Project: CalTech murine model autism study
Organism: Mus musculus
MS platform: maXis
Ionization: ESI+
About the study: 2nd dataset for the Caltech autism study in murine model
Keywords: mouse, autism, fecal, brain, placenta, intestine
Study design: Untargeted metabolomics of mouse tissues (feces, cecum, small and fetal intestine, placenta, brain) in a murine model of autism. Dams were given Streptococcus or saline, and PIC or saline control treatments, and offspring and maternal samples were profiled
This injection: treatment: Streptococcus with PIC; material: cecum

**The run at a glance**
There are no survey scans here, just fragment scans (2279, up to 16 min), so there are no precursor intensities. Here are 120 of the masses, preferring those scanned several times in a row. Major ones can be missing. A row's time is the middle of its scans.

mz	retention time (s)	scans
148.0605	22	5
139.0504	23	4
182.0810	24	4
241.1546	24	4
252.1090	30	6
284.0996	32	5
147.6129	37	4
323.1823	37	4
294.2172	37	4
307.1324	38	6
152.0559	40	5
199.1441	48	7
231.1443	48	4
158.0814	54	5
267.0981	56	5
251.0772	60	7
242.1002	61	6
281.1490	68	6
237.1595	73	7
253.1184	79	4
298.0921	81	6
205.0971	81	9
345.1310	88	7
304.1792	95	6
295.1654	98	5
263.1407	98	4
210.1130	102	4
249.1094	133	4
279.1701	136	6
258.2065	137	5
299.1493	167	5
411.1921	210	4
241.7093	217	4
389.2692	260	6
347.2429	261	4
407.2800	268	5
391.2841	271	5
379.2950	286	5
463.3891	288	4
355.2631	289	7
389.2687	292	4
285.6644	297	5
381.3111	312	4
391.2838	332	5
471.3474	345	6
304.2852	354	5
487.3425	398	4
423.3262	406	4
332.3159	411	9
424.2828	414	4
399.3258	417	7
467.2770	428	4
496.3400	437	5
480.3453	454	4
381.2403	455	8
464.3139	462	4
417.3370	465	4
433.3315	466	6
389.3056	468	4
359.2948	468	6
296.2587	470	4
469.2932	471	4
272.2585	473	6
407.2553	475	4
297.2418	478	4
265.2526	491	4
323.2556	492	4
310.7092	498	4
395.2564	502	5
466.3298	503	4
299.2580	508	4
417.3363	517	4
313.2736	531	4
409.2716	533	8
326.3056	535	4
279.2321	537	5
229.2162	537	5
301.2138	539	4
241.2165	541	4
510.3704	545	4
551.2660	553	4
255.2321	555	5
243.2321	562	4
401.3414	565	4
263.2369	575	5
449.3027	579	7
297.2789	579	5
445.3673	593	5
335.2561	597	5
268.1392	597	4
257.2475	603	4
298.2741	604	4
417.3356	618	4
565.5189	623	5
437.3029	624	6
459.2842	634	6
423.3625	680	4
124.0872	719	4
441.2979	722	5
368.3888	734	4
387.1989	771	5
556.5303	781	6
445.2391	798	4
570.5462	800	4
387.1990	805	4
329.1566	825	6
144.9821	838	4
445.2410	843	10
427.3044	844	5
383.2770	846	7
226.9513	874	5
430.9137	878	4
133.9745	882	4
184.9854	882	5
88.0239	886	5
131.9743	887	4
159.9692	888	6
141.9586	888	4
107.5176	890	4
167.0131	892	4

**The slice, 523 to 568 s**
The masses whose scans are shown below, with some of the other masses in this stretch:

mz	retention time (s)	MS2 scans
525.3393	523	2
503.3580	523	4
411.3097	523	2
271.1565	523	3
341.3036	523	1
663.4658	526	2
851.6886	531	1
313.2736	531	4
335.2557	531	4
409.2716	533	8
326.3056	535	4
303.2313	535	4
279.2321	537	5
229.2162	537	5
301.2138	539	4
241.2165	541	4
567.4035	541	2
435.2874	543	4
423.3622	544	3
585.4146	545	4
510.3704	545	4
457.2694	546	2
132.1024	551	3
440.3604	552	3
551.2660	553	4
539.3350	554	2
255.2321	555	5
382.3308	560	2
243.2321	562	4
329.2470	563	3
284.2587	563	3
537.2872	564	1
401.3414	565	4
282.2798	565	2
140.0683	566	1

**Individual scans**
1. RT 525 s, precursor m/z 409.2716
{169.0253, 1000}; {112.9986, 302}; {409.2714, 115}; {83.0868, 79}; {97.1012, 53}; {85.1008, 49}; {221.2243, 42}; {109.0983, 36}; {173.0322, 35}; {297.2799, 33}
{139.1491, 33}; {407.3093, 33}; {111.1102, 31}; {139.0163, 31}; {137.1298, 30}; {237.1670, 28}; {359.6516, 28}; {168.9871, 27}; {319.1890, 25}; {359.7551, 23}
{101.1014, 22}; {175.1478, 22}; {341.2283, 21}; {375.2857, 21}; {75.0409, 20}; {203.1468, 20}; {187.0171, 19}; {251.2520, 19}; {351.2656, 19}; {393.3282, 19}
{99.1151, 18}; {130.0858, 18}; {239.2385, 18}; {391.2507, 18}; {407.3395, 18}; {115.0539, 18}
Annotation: Assigned ions: 169.0253 C4H10O5P+, 112.9986 CH6O4P+, 97.1012 C7H13+, 85.1008 C6H13+, 83.0868 C6H11+. Ion formula probably C20H42O6P+.
Ranked candidates for C20H41O6P [M+H]+:
  0.16 CCCCCCCCCCCCCCCC1OCC(COP(=O)(O)OC)O1 (in silico)
  0.84 something else

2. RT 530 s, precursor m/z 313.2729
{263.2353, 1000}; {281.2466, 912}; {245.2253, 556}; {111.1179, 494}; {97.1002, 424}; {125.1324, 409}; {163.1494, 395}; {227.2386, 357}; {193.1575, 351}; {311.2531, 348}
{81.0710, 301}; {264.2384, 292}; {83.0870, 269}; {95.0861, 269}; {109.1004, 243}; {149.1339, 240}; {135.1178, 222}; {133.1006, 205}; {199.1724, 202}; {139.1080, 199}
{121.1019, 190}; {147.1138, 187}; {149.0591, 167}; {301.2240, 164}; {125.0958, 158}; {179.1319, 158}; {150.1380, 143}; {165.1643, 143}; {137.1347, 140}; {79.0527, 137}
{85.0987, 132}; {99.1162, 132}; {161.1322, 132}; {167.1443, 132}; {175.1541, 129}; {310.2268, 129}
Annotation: The ion is C19H37O3+.

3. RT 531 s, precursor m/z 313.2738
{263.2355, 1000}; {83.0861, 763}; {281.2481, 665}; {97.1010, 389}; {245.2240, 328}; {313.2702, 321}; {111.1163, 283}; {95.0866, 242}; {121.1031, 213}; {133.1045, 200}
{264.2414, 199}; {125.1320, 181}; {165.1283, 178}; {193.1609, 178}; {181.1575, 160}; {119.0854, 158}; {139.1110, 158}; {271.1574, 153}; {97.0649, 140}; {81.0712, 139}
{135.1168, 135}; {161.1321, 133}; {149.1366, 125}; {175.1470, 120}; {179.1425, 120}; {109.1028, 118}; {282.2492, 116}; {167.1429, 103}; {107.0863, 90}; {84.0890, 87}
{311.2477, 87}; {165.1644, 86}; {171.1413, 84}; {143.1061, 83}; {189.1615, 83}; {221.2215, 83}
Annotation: The ion is C19H37O3+.

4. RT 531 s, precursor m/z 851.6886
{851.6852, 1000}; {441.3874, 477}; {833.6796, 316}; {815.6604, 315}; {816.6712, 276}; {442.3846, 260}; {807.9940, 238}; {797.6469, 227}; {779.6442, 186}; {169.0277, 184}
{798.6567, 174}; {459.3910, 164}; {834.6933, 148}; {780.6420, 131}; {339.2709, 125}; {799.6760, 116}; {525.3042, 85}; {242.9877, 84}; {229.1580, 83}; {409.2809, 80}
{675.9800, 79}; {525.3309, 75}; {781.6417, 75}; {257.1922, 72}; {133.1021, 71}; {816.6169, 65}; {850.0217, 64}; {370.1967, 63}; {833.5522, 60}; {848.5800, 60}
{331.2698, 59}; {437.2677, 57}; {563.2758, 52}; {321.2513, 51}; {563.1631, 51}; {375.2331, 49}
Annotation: Mass differences fit H2O to 833.6796. Fragments with one fitting formula: 133.1021 C10H13+. Formula: undetermined. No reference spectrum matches.

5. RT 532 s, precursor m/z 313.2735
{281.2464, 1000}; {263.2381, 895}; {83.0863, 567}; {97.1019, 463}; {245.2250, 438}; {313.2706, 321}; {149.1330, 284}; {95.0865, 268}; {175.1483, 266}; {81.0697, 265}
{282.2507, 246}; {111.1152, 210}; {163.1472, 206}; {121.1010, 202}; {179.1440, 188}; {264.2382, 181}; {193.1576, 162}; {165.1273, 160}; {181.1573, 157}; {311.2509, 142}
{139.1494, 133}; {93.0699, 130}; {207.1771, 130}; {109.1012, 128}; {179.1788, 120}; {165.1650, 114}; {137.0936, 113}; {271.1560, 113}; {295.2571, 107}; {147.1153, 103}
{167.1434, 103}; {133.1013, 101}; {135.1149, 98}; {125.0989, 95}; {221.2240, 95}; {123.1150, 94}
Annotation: Assigned ions: 281.2464 C18H33O2+, 263.2381 C18H31O+. The ion is C19H37O3+.

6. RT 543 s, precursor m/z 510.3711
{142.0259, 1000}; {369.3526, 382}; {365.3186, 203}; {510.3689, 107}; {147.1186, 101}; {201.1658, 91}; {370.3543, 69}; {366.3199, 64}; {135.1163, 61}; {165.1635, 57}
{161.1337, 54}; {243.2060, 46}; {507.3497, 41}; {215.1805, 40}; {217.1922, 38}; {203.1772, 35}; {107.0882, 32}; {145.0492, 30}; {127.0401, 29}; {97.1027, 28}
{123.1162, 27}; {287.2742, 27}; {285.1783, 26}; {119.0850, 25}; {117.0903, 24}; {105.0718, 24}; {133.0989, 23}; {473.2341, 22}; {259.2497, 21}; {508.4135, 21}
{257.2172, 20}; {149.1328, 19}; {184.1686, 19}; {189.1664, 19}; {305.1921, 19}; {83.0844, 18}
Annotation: [M+H]+ of C29H52NO4P; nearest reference CC(C)CCCC(C)C1CCC2C3CC=C4CC(OP(=O)(O)OCCN)CCC4(C)C3CCC12C, or a close isomer.

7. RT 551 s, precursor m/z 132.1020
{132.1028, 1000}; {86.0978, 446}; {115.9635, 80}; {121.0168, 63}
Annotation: Likely formula C6H13NO2 ([M+H]+, ion C6H14NO2+). Class: Carboxylic acids and derivatives.
Ranked candidates for C6H13NO2 [M+H]+:
  0.34 Isoleucine, CCC(C)C(N)C(=O)O
  0.04 Leucine, CC(C)CC(N)C(=O)O
  0.62 something else

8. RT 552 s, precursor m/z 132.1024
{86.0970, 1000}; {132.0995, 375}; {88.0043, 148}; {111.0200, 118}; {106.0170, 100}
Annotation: Likely formula C6H13NO2 ([M+H]+, ion C6H14NO2+). Class: Carboxylic acids and derivatives.

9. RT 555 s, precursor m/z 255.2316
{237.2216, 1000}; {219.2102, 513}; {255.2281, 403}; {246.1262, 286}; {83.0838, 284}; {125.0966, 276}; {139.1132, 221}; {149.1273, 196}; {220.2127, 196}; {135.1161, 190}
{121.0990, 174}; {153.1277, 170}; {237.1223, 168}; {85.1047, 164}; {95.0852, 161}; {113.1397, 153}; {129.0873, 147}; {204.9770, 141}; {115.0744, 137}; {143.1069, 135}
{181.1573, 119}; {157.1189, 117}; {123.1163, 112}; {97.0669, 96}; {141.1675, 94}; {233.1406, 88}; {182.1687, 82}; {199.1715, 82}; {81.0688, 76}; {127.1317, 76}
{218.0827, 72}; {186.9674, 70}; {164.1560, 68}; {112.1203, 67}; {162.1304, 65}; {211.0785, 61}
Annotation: The ion is C16H31O2+.

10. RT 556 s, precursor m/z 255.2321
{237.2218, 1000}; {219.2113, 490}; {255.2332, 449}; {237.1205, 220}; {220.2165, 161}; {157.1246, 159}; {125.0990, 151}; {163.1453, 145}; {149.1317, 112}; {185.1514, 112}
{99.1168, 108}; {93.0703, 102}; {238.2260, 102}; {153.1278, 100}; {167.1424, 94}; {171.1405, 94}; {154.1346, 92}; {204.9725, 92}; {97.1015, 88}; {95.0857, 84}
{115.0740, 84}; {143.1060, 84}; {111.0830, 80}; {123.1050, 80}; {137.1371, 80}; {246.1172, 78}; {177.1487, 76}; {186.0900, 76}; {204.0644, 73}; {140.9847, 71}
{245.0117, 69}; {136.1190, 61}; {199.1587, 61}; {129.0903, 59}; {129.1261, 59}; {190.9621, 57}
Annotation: The ion is C16H31O2+.

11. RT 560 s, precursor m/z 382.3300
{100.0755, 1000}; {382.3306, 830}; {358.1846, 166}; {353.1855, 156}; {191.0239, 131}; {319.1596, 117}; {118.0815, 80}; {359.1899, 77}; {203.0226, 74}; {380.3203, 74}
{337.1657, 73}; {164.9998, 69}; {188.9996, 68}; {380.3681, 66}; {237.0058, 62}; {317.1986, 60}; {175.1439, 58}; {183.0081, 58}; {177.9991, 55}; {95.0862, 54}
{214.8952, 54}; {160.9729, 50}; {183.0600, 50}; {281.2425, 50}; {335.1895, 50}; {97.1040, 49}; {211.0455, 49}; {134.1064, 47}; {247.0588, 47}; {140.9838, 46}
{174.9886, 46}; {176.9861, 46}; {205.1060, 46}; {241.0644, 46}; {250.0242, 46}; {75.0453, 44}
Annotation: Peaks explained: 100.0755 C5H10NO+, 95.0862 C7H11+, 75.0453 C3H7O2+. Ion formula probably C23H44NO3+.

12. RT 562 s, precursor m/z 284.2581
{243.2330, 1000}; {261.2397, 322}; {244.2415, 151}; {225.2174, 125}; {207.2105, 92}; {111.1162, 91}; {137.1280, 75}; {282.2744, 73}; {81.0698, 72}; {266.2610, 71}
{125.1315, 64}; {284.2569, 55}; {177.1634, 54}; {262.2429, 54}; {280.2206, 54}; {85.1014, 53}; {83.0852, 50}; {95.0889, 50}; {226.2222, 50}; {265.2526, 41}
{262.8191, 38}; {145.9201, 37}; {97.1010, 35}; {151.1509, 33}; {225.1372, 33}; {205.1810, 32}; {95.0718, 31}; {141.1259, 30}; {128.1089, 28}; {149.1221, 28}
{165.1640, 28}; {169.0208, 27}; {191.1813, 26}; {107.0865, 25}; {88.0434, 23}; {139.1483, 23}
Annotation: The ion is C17H34NO2+.

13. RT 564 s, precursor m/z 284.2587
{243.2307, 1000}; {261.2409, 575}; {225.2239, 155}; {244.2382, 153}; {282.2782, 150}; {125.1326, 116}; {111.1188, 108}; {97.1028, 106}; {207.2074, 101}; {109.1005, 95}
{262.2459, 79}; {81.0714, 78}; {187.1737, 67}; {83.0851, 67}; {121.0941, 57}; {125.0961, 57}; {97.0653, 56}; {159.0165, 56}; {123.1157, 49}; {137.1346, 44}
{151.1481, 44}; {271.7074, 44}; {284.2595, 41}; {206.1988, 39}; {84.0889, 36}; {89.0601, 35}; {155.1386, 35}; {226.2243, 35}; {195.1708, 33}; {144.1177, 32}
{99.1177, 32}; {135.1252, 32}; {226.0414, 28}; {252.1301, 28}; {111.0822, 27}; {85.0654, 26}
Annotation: The ion is C17H34NO2+. This ion alone may not settle the call.

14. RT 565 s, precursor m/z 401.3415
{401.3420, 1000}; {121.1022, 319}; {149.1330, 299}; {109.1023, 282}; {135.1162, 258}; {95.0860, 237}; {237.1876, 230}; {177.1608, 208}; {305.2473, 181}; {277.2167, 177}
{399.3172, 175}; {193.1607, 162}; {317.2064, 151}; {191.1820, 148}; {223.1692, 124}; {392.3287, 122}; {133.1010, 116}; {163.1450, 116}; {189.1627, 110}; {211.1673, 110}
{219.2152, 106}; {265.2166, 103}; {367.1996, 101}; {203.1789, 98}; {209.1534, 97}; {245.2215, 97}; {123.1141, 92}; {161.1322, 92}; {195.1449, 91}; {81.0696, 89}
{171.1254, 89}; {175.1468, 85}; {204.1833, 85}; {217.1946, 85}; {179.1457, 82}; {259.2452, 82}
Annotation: The ion is C27H45O2+.

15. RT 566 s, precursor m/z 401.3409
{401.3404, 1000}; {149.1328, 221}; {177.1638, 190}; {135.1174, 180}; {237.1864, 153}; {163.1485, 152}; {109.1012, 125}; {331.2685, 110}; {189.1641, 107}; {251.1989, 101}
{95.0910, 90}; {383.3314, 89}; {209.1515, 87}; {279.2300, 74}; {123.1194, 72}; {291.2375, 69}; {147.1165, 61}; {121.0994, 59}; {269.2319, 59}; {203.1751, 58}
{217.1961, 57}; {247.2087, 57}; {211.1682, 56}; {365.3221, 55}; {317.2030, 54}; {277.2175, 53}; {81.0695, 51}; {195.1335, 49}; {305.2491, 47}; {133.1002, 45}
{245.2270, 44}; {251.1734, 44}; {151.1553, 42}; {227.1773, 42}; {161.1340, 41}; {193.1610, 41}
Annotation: Fragment formulas: 237.1864 C15H25O2+, 177.1638 C13H21+, 149.1328 C11H17+, 135.1174 C10H15+. The ion is C27H45O2+.

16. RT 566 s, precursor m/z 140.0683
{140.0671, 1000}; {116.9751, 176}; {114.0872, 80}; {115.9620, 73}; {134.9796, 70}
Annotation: Ion formula probably C5H11NNaO2+. This ion alone may not settle the call.

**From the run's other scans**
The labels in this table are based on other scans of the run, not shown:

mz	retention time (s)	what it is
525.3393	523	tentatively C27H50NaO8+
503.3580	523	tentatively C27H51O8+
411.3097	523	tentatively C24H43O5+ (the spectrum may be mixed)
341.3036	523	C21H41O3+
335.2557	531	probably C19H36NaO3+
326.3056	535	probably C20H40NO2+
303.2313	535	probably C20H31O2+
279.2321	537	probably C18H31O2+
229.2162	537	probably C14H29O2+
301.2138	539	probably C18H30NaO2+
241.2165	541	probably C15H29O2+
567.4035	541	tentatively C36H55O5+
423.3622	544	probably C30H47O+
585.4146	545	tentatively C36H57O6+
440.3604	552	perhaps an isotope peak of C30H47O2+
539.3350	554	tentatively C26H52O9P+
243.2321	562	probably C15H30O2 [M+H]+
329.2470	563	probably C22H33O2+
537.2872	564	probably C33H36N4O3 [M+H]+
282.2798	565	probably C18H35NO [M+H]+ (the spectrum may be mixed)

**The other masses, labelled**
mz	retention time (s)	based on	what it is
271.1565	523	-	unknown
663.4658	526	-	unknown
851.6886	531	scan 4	unknown
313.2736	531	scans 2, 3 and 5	C19H37O3+
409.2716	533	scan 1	tentatively C20H42O6P+
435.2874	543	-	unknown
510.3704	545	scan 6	tentatively CC(C)CCCC(C)C1CCC2C3CC=C4CC(OP(=O)(O)OCCN)CCC4(C)C3CCC12C or an isomer, C29H52NO4P [M+H]+
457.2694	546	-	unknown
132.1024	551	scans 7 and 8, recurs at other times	probably C6H13NO2 [M+H]+ (perhaps background, or a peak's tail)
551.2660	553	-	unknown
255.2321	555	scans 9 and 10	C16H31O2+
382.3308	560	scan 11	tentatively C23H44NO3+
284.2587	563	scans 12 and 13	C17H34NO2+
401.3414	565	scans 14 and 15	C27H45O2+
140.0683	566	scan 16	tentatively C5H11NNaO2+